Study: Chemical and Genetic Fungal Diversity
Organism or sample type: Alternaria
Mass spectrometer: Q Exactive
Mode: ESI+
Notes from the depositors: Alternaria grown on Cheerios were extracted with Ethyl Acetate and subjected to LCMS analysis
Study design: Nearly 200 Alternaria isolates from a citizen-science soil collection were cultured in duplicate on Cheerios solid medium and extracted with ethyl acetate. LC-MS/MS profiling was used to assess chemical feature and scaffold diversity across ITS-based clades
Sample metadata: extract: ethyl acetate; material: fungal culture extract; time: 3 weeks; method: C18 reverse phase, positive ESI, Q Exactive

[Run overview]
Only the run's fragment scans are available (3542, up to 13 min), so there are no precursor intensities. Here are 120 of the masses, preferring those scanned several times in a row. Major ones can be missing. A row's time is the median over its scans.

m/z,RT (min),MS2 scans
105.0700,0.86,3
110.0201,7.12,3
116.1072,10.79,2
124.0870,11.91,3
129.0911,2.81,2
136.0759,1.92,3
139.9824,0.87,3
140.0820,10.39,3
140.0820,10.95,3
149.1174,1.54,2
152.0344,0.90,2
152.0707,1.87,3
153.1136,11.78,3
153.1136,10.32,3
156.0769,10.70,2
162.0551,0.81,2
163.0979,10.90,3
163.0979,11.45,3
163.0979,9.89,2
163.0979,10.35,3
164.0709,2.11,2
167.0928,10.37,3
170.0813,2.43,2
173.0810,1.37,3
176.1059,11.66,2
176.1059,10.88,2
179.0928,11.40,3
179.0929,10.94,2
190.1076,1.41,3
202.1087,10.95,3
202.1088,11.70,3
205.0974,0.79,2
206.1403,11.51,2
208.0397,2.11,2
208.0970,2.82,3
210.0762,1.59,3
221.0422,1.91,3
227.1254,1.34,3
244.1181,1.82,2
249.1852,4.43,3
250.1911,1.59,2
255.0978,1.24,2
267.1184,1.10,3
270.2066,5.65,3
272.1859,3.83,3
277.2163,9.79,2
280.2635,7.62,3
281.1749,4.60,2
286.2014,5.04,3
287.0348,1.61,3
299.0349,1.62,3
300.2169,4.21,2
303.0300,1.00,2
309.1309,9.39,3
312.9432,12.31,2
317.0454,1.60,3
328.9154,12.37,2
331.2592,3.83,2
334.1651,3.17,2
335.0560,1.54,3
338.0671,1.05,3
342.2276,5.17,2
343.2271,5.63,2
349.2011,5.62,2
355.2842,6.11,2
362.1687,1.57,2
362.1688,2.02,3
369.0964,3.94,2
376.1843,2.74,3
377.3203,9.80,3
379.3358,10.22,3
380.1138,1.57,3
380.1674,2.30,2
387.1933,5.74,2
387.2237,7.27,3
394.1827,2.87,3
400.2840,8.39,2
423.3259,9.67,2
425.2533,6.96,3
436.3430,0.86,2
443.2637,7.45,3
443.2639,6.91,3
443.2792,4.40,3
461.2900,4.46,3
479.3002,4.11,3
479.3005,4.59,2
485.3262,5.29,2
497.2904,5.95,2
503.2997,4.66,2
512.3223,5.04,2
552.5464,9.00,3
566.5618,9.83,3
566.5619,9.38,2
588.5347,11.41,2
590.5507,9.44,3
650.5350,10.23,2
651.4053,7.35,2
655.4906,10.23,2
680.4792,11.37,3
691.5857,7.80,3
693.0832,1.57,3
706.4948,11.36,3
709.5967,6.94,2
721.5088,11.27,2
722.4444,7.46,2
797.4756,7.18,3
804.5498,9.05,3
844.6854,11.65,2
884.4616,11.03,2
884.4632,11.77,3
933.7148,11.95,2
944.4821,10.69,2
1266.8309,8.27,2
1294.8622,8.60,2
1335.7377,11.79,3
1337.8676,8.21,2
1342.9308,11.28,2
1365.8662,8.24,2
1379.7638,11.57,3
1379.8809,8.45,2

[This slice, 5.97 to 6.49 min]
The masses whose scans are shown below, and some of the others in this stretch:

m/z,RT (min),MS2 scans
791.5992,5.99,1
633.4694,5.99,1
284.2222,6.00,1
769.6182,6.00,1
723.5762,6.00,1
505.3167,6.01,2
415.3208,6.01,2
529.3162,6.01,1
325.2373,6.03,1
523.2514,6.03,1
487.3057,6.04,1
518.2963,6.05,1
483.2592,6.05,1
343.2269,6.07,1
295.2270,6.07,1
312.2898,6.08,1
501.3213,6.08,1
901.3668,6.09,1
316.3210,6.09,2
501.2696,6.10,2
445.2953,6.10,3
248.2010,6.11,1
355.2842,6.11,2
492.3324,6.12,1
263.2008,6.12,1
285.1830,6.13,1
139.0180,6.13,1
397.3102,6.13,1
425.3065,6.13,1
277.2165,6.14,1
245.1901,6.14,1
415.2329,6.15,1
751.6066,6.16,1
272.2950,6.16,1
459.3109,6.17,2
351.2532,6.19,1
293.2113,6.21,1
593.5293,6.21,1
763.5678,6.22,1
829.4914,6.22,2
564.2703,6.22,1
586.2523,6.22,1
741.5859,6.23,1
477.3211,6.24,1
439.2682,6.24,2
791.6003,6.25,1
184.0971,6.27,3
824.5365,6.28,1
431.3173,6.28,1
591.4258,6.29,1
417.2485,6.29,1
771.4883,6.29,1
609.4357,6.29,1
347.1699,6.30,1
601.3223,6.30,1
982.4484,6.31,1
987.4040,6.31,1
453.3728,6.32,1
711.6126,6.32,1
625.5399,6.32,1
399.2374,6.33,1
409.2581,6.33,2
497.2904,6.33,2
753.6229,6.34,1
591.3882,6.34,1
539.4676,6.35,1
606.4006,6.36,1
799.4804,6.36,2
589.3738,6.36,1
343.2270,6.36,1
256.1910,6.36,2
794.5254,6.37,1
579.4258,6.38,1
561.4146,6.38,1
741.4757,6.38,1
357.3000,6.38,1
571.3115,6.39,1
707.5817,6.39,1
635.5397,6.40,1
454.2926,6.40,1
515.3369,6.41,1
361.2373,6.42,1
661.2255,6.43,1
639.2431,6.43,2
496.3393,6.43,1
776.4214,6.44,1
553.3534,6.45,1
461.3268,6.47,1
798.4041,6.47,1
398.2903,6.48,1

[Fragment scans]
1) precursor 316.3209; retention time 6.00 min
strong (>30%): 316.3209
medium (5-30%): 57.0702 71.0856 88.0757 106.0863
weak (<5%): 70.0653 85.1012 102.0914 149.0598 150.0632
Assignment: Composition C19H42NO2+; not identified further.
Assigned peaks:
57.0702 C4H9+
71.0856 C5H11+
85.1012 C6H13+
316.3209 C19H42NO2+ (precursor)

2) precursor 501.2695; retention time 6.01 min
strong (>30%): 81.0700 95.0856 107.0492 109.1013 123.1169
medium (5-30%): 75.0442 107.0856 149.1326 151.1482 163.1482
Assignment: Best ion formula, uncertain: C25H41O10+.
Assigned peaks:
75.0442 C3H7O2+
81.0700 C6H9+
95.0856 C7H11+
107.0492 C7H7O+
107.0856 C8H11+
109.1013 C8H13+
149.1326 C11H17+
151.1482 C11H19+
163.1482 C12H19+

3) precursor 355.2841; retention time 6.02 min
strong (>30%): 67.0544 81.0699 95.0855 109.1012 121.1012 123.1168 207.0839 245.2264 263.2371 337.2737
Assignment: Composition C21H39O4+; not identified further.
Assigned peaks:
67.0544 C5H7+
81.0699 C6H9+
95.0855 C7H11+
109.1012 C8H13+
245.2264 C18H29+
263.2371 C18H31O+ (C3H8O3 lost)
337.2737 C21H37O3+ (H2O lost)

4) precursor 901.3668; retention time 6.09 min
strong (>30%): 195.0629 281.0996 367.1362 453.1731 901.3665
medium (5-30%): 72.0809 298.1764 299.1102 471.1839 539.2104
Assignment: Likely CC(O)CC(=O)OC(C)CC(=O)OC(C)CC(=O)OC(C)CC(=O)OC(C)CC(=O)OC(C)CC(=O)OC(C)CC(=O)OC(C)CC(=O)OC(C)CC(=O)OC(C)CC(=O)O (C40H62O21, [M+Na]+). Likely class: Carboxylic acids and derivatives.
Ranked candidates for C40H62O21 [M+Na]+:
CC(O)CC(=O)OC(C)CC(=O)OC(C)CC(=O)OC(C)CC(=O)OC(C)CC(=O)OC(C)CC(=O)OC(C)CC(=O)OC(C)CC(=O)OC(C)CC(=O)OC(C)CC(=O)O, p=0.75
none of these, p=0.25
Assigned peaks:
195.0629 C8H12NaO4+
281.0996 C12H18NaO6+
299.1102 C12H20NaO7+
367.1362 C16H24NaO8+
453.1731 C20H30NaO10+
471.1839 C20H32NaO11+
539.2104 C24H36NaO12+
901.3665 C40H62NaO21+ (precursor)

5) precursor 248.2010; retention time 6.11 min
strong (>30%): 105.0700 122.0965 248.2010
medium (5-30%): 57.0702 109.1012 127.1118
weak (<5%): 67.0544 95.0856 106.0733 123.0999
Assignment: [M+H]+ of C16H25NO; best candidate, uncertain: N-(2-phenylethyl)octanamide, CCCCCCCC(=O)NCCc1ccccc1. Likely class: Fatty Acyls.
Ranked candidates for C16H25NO [M+H]+:
N-(2-phenylethyl)octanamide, CCCCCCCC(=O)NCCc1ccccc1, p=0.56
none of these, p=0.44
Assigned peaks:
57.0702 C4H9+
105.0700 C8H9+
109.1012 C8H13+
122.0965 C8H12N+
127.1118 C8H15O+
248.2010 C16H26NO+ (precursor)

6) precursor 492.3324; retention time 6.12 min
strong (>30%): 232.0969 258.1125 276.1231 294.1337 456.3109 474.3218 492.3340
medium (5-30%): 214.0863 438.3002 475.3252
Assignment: [M+H]+ of C28H45NO6; best candidate, uncertain: Mortieridinone, CCC(C)CC(C)C=C(C)C1OC(c2c(O)c(C3(O)CCC(O)CC3O)cn(C)c2=O)CCC1C. Likely class: Prenol lipids.
Ranked candidates for C28H45NO6 [M+H]+:
Mortieridinone, CCC(C)CC(C)C=C(C)C1OC(c2c(O)c(C3(O)CCC(O)CC3O)cn(C)c2=O)CCC1C, p=0.69
none of these, p=0.31
Assigned peaks:
214.0863 C13H12NO2+
232.0969 C13H14NO3+
258.1125 C15H16NO3+
276.1231 C15H18NO4+
294.1337 C15H20NO5+
438.3002 C28H40NO3+ (3 H2O lost)
456.3109 C28H42NO4+ (2 H2O lost)
474.3218 C28H44NO5+ (H2O lost)
492.3340 C28H46NO6+ (precursor)

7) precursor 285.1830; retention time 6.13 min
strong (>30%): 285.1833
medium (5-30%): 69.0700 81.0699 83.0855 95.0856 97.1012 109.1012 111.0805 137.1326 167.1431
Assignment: Best ion formula, uncertain: C17H26NaO2+. Another ion of the same compound would help confirm this.
Assigned peaks:
69.0700 C5H9+
81.0699 C6H9+
83.0855 C6H11+
95.0856 C7H11+
97.1012 C7H13+
109.1012 C8H13+
111.0805 C7H11O+
137.1326 C10H17+
167.1431 C11H19O+
285.1833 C17H26NaO2+ (precursor)

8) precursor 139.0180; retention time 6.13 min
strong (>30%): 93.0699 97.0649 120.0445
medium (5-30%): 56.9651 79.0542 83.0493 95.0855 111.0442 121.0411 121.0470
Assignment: Likely calcium adduct ion: CaC4H7N2O+. A better scan would help confirm this.

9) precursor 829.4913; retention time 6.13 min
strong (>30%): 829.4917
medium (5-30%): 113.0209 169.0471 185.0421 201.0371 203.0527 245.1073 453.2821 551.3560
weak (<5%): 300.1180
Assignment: [M+Na]+ of C41H74O15; a weak lead is CCC(C)CC(C)CC(C)C(OC1OC(CO)C(O)C(O)C1O)C(C)C=C(C)C(O)C(C)C=C(C)C(O)C(C)C=C(C)C(=O)OC(CO)C(O)C(O)C(O)CO or something close to it. Likely class: Prenol lipids.
Assigned peaks:
113.0209 C3H6NaO3+
169.0471 C6H10NaO4+
185.0421 C6H10NaO5+
201.0371 C6H10NaO6+
203.0527 C6H12NaO6+
453.2821 C23H42NaO7+
551.3560 C29H52NaO8+
829.4917 C41H74NaO15+ (precursor)

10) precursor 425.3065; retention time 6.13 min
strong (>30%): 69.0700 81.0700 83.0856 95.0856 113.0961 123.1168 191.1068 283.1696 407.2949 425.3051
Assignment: Best ion formula, uncertain: C28H41O3+. A better scan would help confirm this.
Assigned peaks:
69.0700 C5H9+
81.0700 C6H9+
83.0856 C6H11+
95.0856 C7H11+
113.0961 C7H13O+
191.1068 C12H15O2+
283.1696 C19H23O2+
407.2949 C28H39O2+ (H2O lost)
425.3051 C28H41O3+ (precursor)

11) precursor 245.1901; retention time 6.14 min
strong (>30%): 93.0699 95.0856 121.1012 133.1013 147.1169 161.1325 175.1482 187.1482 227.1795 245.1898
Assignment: Composition C17H25O+; not identified further.
Assigned peaks:
93.0699 C7H9+
95.0856 C7H11+
133.1013 C10H13+
147.1169 C11H15+ (C6H10O lost)
161.1325 C12H17+ (C5H8O lost)
175.1482 C13H19+ (C4H6O lost)
187.1482 C14H19+ (C3H6O lost)
227.1795 C17H23+ (H2O lost)
245.1898 C17H25O+ (precursor)

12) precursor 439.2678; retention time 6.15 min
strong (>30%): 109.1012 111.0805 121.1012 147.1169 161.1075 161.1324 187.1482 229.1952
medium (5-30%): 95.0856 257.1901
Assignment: Ion C24H39O7+, likely [M+H]+ of C24H38O7; structure open.
Assigned peaks:
95.0856 C7H11+
109.1012 C8H13+
111.0805 C7H11O+
147.1169 C11H15+
161.1324 C12H17+
187.1482 C14H19+
229.1952 C17H25+
257.1901 C18H25O+

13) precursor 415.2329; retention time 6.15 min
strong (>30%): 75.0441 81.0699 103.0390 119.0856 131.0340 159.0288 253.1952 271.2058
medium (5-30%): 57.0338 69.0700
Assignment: Best ion formula, uncertain: C21H35O8+.
Assigned peaks:
57.0338 C3H5O+
69.0700 C5H9+
75.0441 C3H7O2+
81.0699 C6H9+
103.0390 C4H7O3+
119.0856 C9H11+
131.0340 C5H7O4+
159.0288 C6H7O5+
253.1952 C19H25+
271.2058 C19H27O+

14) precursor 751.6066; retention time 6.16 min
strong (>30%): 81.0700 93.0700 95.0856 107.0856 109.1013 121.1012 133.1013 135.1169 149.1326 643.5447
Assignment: Candidate ion formulas, none certain: C45H83O8+ 0.54; C43H84NaO8+ 0.13. The first would be C45H82O8 as [M+H]+. Under C45H83O8+: fragment formulas: 149.1326 C11H17+, 135.1169 C10H15+, 133.1013 C10H13+, 109.1013 C8H13+, 107.0856 C8H11+, 95.0856 C7H11+, 93.0700 C7H9+, 81.0700 C6H9+.

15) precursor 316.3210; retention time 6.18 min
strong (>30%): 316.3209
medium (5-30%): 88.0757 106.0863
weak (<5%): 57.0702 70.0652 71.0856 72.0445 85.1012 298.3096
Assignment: Composition C19H42NO2+; not identified further.
Assigned peaks:
57.0702 C4H9+
71.0856 C5H11+
85.1012 C6H13+
316.3209 C19H42NO2+ (precursor)

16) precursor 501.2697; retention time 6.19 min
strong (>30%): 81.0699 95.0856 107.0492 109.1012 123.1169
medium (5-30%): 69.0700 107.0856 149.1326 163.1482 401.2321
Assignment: Best ion formula, uncertain: C25H41O10+.
Assigned peaks:
69.0700 C5H9+
81.0699 C6H9+
95.0856 C7H11+
107.0492 C7H7O+
107.0856 C8H11+
109.1012 C8H13+
149.1326 C11H17+
163.1482 C12H19+
401.2321 C24H33O5+

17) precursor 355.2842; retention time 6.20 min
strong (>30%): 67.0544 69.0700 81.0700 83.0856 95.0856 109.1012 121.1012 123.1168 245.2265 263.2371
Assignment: Ion C21H39O4+, likely [M+H]+ of C21H38O4; structure open.
Assigned peaks:
67.0544 C5H7+
69.0700 C5H9+
81.0700 C6H9+
83.0856 C6H11+
95.0856 C7H11+
109.1012 C8H13+
245.2265 C18H29+
263.2371 C18H31O+ (C3H8O3 lost)

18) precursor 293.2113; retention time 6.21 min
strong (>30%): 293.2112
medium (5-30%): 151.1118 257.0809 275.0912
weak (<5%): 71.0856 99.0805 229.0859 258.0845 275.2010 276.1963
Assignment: Composition C18H29O3+; not identified further.

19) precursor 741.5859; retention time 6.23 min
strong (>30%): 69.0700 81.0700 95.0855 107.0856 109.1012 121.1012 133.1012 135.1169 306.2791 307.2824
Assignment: By mass alone: 135.1169 C10H15+, 133.1012 C10H13+, 109.1012 C8H13+, 107.0856 C8H11+, 95.0855 C7H11+, 81.0700 C6H9+, 69.0700 C5H9+.

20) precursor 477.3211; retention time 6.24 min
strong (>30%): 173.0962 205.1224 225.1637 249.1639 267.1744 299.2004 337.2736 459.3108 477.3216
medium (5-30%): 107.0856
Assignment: Ion C28H45O6+, likely [M+H]+ of C28H44O6; structure open.
Assigned peaks:
107.0856 C8H11+
173.0962 C12H13O+
205.1224 C13H17O2+
225.1637 C17H21+
249.1639 C19H21+
299.2004 C20H27O2+
337.2736 C21H37O3+
459.3108 C28H43O5+ (H2O lost)
477.3216 C28H45O6+ (precursor)

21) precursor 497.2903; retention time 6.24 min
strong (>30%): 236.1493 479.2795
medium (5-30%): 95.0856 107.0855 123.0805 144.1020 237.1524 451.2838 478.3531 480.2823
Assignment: Composition C30H41O6+; not identified further. A better scan would help confirm this.

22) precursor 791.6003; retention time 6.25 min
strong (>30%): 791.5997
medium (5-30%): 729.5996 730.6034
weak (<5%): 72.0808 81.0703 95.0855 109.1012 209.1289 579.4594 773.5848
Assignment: By mass alone: 109.1012 C8H13+, 95.0855 C7H11+, 81.0703 C6H9+, 72.0808 C4H10N+.

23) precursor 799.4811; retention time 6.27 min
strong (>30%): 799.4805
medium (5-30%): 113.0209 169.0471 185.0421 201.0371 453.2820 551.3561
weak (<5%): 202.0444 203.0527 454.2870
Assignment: Best ion formula, uncertain: C40H72NaO14+.
Ranked candidates for C40H72O14 [M+Na]+:
Roselipin 1B, CCC(C)CC(C)CC(C)C(OC1OC(CO)C(O)C(O)C1O)C(C)C=C(C)C(O)C(C)C=C(C)C(O)C(C)C=C(C)C(=O)OCC(O)C(O)C(O)CO, p=0.27
CCC(C)CC(C)CC(C)C(OC1OC(CO)C(O)C(O)C1O)C(C)C=C(C)CC(C)(O)C=C(C)C(O)C(C)C=C(C)C(=O)OCC(O)C(O)C(O)CO, p=0.03
none of these, p=0.70
Assigned peaks:
113.0209 C3H6NaO3+
169.0471 C6H10NaO4+
185.0421 C6H10NaO5+
201.0371 C6H10NaO6+
203.0527 C6H12NaO6+
453.2820 C23H42NaO7+
799.4805 C40H72NaO14+ (precursor)

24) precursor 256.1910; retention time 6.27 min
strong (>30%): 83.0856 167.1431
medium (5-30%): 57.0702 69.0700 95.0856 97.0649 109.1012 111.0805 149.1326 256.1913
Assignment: Composition C14H26NO3+; not identified further.
Assigned peaks:
57.0702 C4H9+
69.0700 C5H9+
83.0856 C6H11+
95.0856 C7H11+
97.0649 C6H9O+
109.1012 C8H13+
111.0805 C7H11O+
149.1326 C11H17+
167.1431 C11H19O+ (C3H7NO2 lost)
256.1913 C14H26NO3+ (precursor)

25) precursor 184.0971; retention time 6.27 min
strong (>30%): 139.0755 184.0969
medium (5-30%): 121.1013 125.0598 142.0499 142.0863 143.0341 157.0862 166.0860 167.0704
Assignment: Composition C9H14NO3+; not identified further.
Assigned peaks:
125.0598 C7H9O2+ (C2H5NO lost)
139.0755 C8H11O2+ (CH3NO lost)
142.0499 C6H8NO3+ (C3H6 lost)
142.0863 C7H12NO2+ (C2H2O lost)
157.0862 C8H13O3+ (HCN lost)
166.0860 C9H12NO2+ (H2O lost)
167.0704 C9H11O3+ (NH3 lost)
184.0969 C9H14NO3+ (precursor)

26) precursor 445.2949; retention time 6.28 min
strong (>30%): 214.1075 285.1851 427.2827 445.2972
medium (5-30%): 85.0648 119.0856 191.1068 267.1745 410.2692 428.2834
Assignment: Ion C27H41O5+, likely [M+H]+ of C27H40O5; structure open. Likely class: Steroids and steroid derivatives.
Assigned peaks:
85.0648 C5H9O+
119.0856 C9H11+
191.1068 C12H15O2+
267.1745 C19H23O+
285.1851 C19H25O2+
445.2972 C27H41O5+ (precursor)

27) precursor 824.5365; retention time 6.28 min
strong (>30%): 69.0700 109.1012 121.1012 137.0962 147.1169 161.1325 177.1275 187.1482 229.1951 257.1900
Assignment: Appears at about the same time as scan 9, and together they fit one molecule, C41H74O15, as [M+Na]+ there and [M+NH4]+ here. Without that clue: [M+NH4]+ of C41H74O15; a weak lead is CCC(C)CC(C)CC(C)C(OC1OC(CO)C(O)C(O)C1O)C(C)C=C(C)C(O)C(C)C=C(C)C(O)C(C)C=C(C)C(=O)OCC(O)C(O)C(O)C(O)CO or something close to it. Likely class: Prenol lipids.
Assigned peaks:
69.0700 C5H9+
109.1012 C8H13+
137.0962 C9H13O+
147.1169 C11H15+
161.1325 C12H17+
177.1275 C12H17O+
187.1482 C14H19+
229.1951 C17H25+
257.1900 C18H25O+

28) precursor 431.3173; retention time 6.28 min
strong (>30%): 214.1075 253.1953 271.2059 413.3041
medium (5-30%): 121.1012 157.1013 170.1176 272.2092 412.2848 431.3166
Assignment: Composition C27H43O4+; not identified further. Likely class: Steroids and steroid derivatives. May be an in-source fragment.
Assigned peaks:
157.1013 C12H13+
253.1953 C19H25+
271.2059 C19H27O+
413.3041 C27H41O3+ (H2O lost)
431.3166 C27H43O4+ (precursor)

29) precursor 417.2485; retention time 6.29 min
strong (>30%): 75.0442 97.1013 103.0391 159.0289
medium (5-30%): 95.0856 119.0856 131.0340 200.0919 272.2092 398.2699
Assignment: Best ion formula, uncertain: C21H37O8+.
Assigned peaks:
75.0442 C3H7O2+
95.0856 C7H11+
97.1013 C7H13+
103.0391 C4H7O3+
119.0856 C9H11+
131.0340 C5H7O4+
159.0289 C6H7O5+

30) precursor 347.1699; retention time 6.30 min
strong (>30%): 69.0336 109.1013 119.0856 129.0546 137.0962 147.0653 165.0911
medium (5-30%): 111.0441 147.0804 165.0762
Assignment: Ion C16H27O8+, likely [M+H]+ of C16H26O8; structure open.
Assigned peaks:
69.0336 C4H5O+
109.1013 C8H13+
111.0441 C6H7O2+
119.0856 C9H11+
129.0546 C6H9O3+
137.0962 C9H13O+
147.0653 C6H11O4+
147.0804 C10H11O+
165.0762 C6H13O5+
165.0911 C10H13O2+

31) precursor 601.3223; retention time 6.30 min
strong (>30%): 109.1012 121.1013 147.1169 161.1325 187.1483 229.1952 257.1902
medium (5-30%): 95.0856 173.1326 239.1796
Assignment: Composition C30H49O12+; not identified further.
Assigned peaks:
95.0856 C7H11+
109.1012 C8H13+
147.1169 C11H15+
161.1325 C12H17+
173.1326 C13H17+
187.1483 C14H19+
229.1952 C17H25+
239.1796 C18H23+
257.1902 C18H25O+

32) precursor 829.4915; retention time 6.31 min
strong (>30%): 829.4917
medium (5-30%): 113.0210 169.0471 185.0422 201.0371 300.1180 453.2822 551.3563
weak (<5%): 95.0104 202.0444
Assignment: [M+Na]+ of C41H74O15; a weak lead is CCC(C)CC(C)CC(C)C(OC1OC(CO)C(O)C(O)C1O)C(C)C=C(C)C(O)C(C)C=C(C)C(O)C(C)C=C(C)C(=O)OC(CO)C(O)C(O)C(O)CO or something close to it. Likely class: Prenol lipids.
Assigned peaks:
95.0104 C3H4NaO2+
113.0210 C3H6NaO3+
169.0471 C6H10NaO4+
185.0422 C6H10NaO5+
201.0371 C6H10NaO6+
453.2822 C23H42NaO7+
829.4917 C41H74NaO15+ (precursor)

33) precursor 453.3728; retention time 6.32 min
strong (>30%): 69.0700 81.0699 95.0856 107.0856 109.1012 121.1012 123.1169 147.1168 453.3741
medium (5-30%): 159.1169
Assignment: Composition C31H49O2+; not identified further. Likely class: Prenol lipids.
Assigned peaks:
69.0700 C5H9+
81.0699 C6H9+
95.0856 C7H11+
107.0856 C8H11+
109.1012 C8H13+
147.1168 C11H15+
159.1169 C12H15+
453.3741 C31H49O2+ (precursor)

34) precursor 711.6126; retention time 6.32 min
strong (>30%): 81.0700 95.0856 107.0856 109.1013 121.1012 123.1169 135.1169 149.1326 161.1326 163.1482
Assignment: Candidate ion formulas, none certain: C43H83O7+ 0.84. The first would be C43H82O7 as [M+H]+. Under C43H83O7+: assigned ions: 163.1482 C12H19+, 161.1326 C12H17+, 149.1326 C11H17+, 135.1169 C10H15+, 109.1013 C8H13+, 107.0856 C8H11+, 95.0856 C7H11+, 81.0700 C6H9+.

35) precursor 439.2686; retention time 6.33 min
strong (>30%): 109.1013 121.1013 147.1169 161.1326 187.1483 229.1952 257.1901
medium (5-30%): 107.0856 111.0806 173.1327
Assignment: Ion C24H39O7+, likely [M+H]+ of C24H38O7; structure open.
Assigned peaks:
107.0856 C8H11+
109.1013 C8H13+
111.0806 C7H11O+
147.1169 C11H15+
161.1326 C12H17+
173.1327 C13H17+
187.1483 C14H19+
229.1952 C17H25+
257.1901 C18H25O+

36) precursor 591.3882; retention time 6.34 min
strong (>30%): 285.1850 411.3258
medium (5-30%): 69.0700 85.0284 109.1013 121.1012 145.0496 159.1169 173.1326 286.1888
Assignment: Composition C34H55O8+; not identified further.
Assigned peaks:
69.0700 C5H9+
85.0284 C4H5O2+
109.1013 C8H13+
145.0496 C6H9O4+
159.1169 C12H15+
173.1326 C13H17+
285.1850 C19H25O2+
411.3258 C28H43O2+

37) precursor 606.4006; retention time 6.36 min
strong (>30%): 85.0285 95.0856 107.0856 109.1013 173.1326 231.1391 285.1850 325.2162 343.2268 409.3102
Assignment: Ion C34H56NO8+, likely [M+NH4]+ of C34H52O8; structure open. Likely class: Steroids and steroid derivatives.
Assigned peaks:
85.0285 C4H5O2+
95.0856 C7H11+
107.0856 C8H11+
109.1013 C8H13+
173.1326 C13H17+
231.1391 C15H19O2+
285.1850 C19H25O2+
325.2162 C22H29O2+
343.2268 C22H31O3+
409.3102 C28H41O2+

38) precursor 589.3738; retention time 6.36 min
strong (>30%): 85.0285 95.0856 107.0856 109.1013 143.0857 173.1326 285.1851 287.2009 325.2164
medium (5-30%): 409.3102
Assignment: Elutes with scan 37, and together they fit one molecule, C34H52O8, as [M+NH4]+ there and [M+H]+ here. The ion is then C34H53O8+.
Assigned peaks:
85.0285 C4H5O2+
95.0856 C7H11+
107.0856 C8H11+
109.1013 C8H13+
143.0857 C11H11+
173.1326 C13H17+
285.1851 C19H25O2+
287.2009 C19H27O2+
325.2164 C22H29O2+
409.3102 C28H41O2+

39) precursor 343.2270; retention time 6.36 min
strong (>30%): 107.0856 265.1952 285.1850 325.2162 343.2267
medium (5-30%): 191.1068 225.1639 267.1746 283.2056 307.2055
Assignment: Composition C22H31O3+; not identified further.
Assigned peaks:
107.0856 C8H11+
191.1068 C12H15O2+
225.1639 C17H21+
265.1952 C20H25+ (C2H6O3 lost)
267.1746 C19H23O+ (C3H8O2 lost)
283.2056 C20H27O+ (C2H4O2 lost)
285.1850 C19H25O2+ (C3H6O lost)
307.2055 C22H27O+ (2 H2O lost)
325.2162 C22H29O2+ (H2O lost)
343.2267 C22H31O3+ (precursor)

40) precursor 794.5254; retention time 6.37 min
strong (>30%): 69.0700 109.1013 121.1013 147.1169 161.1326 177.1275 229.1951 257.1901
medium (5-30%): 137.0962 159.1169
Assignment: [M+NH4]+ of C40H72O14; a weak lead is Roselipin 1B, CCC(C)CC(C)CC(C)C(OC1OC(CO)C(O)C(O)C1O)C(C)C=C(C)C(O)C(C)C=C(C)C(O)C(C)C=C(C)C(=O)OCC(O)C(O)C(O)CO or something close to it. Likely class: Prenol lipids.
Ranked candidates for C40H72O14 [M+NH4]+:
Roselipin 1B, CCC(C)CC(C)CC(C)C(OC1OC(CO)C(O)C(O)C1O)C(C)C=C(C)C(O)C(C)C=C(C)C(O)C(C)C=C(C)C(=O)OCC(O)C(O)C(O)CO, p=0.35
CCC(C)CC(C)CC(C)C(OC1OC(CO)C(O)C(O)C1O)C(C)C=C(C)CC(C)(O)C=C(C)C(O)C(C)C=C(C)C(=O)OCC(O)C(O)C(O)CO, p=0.04
none of these, p=0.61
Assigned peaks:
69.0700 C5H9+
109.1013 C8H13+
137.0962 C9H13O+
147.1169 C11H15+
159.1169 C12H15+
161.1326 C12H17+
177.1275 C12H17O+
229.1951 C17H25+
257.1901 C18H25O+

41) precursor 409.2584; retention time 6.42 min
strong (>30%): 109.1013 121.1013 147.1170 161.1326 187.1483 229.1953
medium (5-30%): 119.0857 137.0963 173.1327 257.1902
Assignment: Ion C23H37O6+, likely [M+H]+ of C23H36O6; structure open.
Assigned peaks:
109.1013 C8H13+
119.0857 C9H11+
137.0963 C9H13O+
147.1170 C11H15+
161.1326 C12H17+
173.1327 C13H17+
187.1483 C14H19+
229.1953 C17H25+
257.1902 C18H25O+

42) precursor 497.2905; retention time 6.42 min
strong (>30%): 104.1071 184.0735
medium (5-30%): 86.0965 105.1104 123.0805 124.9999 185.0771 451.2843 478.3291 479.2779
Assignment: By mass alone: 123.0805 C8H11O+, 104.1071 C5H14NO+, 86.0965 C5H12N+.

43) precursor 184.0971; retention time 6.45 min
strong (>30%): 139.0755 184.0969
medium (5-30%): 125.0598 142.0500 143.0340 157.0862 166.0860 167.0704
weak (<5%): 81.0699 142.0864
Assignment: Composition C9H14NO3+; not identified further.
Assigned peaks:
81.0699 C6H9+
125.0598 C7H9O2+ (C2H5NO lost)
139.0755 C8H11O2+ (CH3NO lost)
142.0500 C6H8NO3+ (C3H6 lost)
142.0864 C7H12NO2+ (C2H2O lost)
157.0862 C8H13O3+ (HCN lost)
166.0860 C9H12NO2+ (H2O lost)
167.0704 C9H11O3+ (NH3 lost)
184.0969 C9H14NO3+ (precursor)

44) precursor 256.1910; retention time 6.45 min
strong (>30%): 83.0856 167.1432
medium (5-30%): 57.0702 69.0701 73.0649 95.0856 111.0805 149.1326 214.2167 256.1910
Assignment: Composition C14H26NO3+; not identified further.
Assigned peaks:
57.0702 C4H9+
69.0701 C5H9+
73.0649 C4H9O+
83.0856 C6H11+
95.0856 C7H11+
111.0805 C7H11O+
149.1326 C11H17+
167.1432 C11H19O+ (C3H7NO2 lost)
256.1910 C14H26NO3+ (precursor)

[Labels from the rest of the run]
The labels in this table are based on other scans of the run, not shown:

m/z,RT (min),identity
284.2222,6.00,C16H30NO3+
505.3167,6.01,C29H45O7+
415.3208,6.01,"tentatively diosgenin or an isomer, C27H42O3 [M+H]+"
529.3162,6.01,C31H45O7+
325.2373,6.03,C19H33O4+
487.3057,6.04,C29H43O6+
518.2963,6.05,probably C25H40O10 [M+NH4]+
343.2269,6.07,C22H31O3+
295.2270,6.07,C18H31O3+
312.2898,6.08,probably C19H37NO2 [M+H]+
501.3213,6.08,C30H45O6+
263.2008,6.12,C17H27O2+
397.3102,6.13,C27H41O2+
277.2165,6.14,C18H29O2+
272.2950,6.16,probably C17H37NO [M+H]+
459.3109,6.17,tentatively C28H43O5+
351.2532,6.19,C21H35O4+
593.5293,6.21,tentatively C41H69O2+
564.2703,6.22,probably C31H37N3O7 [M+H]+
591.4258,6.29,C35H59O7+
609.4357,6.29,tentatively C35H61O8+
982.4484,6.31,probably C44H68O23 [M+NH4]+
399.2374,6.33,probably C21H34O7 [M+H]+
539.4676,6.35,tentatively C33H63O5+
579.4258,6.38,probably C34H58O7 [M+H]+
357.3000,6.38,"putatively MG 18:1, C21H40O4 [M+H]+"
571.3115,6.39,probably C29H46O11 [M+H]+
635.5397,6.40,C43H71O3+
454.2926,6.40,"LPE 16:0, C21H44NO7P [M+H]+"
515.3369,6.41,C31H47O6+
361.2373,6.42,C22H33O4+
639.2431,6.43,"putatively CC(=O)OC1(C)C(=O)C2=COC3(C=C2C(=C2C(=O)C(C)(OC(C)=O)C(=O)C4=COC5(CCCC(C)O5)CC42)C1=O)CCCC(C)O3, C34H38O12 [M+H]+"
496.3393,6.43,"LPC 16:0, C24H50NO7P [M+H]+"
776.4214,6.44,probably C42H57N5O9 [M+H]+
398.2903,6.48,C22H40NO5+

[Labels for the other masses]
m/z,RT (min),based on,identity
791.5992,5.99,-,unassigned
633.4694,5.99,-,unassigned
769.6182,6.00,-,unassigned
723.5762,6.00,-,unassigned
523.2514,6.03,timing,probably [M+Na]+ of the molecule that gives 518.2963 (C25H40O10)
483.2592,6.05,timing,probably [M+H-H2O]+ of the molecule that gives 518.2963 (C25H40O10)
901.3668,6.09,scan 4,"likely CC(O)CC(=O)OC(C)CC(=O)OC(C)CC(=O)OC(C)CC(=O)OC(C)CC(=O)OC(C)CC(=O)OC(C)CC(=O)OC(C)CC(=O)OC(C)CC(=O)OC(C)CC(=O)O, C40H62O21 [M+Na]+"
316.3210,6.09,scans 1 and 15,C19H42NO2+
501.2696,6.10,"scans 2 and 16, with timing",probably [M+H]+ of the molecule that gives 518.2963 (C25H40O10)
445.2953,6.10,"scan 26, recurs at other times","probably C27H40O5 [M+H]+ (perhaps background, or a peak's tail)"
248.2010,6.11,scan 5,"tentatively N-(2-phenylethyl)octanamide, C16H25NO [M+H]+"
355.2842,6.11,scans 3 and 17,probably C21H38O4 [M+H]+
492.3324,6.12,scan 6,"tentatively Mortieridinone, C28H45NO6 [M+H]+"
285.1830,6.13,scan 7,tentatively C17H26NaO2+
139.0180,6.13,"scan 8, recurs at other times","probably a calcium adduct ion (perhaps background, or a peak's tail)"
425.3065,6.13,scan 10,tentatively C28H41O3+
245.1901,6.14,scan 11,C17H25O+
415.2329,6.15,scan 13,tentatively C21H35O8+
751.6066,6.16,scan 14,unassigned
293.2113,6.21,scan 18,probably C18H29O3+
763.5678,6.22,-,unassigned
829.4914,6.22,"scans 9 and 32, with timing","tentatively CCC(C)CC(C)CC(C)C(OC1OC(CO)C(O)C(O)C1O)C(C)C=C(C)C(O)C(C)C=C(C)C(O)C(C)C=C(C)C(=O)OC(CO)C(O)C(O)C(O)CO or an isomer, C41H74O15 [M+Na]+, though it may just be [M+Na]+ of the molecule that gives 824.5365 (C41H74O15)"
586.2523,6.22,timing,probably [M+Na]+ of the molecule that gives 564.2703 (C31H37N3O7)
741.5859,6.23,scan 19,unassigned
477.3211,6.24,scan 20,probably C28H44O6 [M+H]+
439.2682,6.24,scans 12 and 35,probably C24H38O7 [M+H]+
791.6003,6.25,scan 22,unassigned
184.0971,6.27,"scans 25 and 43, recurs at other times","C9H14NO3+ (perhaps background, or a peak's tail)"
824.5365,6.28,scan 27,"tentatively CCC(C)CC(C)CC(C)C(OC1OC(CO)C(O)C(O)C1O)C(C)C=C(C)C(O)C(C)C=C(C)C(O)C(C)C=C(C)C(=O)OCC(O)C(O)C(O)C(O)CO or an isomer, C41H74O15 [M+NH4]+"
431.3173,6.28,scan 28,C27H43O4+
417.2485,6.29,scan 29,tentatively C21H37O8+
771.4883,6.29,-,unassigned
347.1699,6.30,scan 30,probably C16H26O8 [M+H]+
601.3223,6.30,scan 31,C30H49O12+
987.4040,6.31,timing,probably [M+Na]+ of the molecule that gives 982.4484 (C44H68O23)
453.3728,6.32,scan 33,C31H49O2+
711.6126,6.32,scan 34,unassigned
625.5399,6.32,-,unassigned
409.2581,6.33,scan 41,probably C23H36O6 [M+H]+
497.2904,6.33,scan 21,probably C30H41O6+
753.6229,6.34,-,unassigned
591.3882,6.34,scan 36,C34H55O8+
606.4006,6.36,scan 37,probably C34H52O8 [M+NH4]+
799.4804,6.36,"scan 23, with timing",probably [M+Na]+ of the molecule that gives 794.5254 (tentatively Roselipin 1B or an isomer)
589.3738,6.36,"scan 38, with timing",probably [M+H]+ of the molecule that gives 606.4006 (C34H52O8)
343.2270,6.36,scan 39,C22H31O3+
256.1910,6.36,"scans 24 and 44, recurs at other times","C14H26NO3+ (perhaps background, or a peak's tail)"
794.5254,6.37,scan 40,"tentatively Roselipin 1B or an isomer, C40H72O14 [M+NH4]+"
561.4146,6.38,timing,probably [M+H-H2O]+ of the molecule that gives 579.4258 (C34H58O7)
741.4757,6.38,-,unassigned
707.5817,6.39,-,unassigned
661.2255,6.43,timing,probably [M+Na]+ of the molecule that gives 639.2431 (C34H38O12)
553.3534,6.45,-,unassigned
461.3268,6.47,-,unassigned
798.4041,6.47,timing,probably [M+Na]+ of the molecule that gives 776.4214 (C42H57N5O9)

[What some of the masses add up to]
- At 6.05 min, 4 masses probably come from one molecule, C25H40O10: 518.2963 [M+NH4]+, 501.2696 [M+H]+, 523.2514 [M+Na]+ and 483.2592 [M+H-H2O]+.
- At 6.22 min, 2 masses probably come from one molecule, C31H37N3O7: 564.2703 [M+H]+ and 586.2523 [M+Na]+.
- At 6.31 min, 2 masses probably come from one molecule, C44H68O23: 982.4484 [M+NH4]+ and 987.4040 [M+Na]+.
- At 6.36 min, 2 masses probably come from one molecule, C34H52O8: 606.4006 [M+NH4]+ and 589.3738 [M+H]+.
- At 6.37 min, 2 masses probably come from one molecule, tentatively Roselipin 1B or an isomer (C40H72O14): 794.5254 [M+NH4]+ and 799.4804 [M+Na]+.
- At 6.38 min, 2 masses probably come from one molecule, C34H58O7: 579.4258 [M+H]+ and 561.4146 [M+H-H2O]+.
- At 6.43 min, 2 masses probably come from one molecule, putatively CC(=O)OC1(C)C(=O)C2=COC3(C=C2C(=C2C(=O)C(C)(OC(C)=O)C(=O)C4=COC5(CCCC(C)O5)CC42)C1=O)CCCC(C)O3 (C34H38O12): 639.2431 [M+H]+ and 661.2255 [M+Na]+.
- At 6.44 min, 2 masses probably come from one molecule, C42H57N5O9: 776.4214 [M+H]+ and 798.4041 [M+Na]+.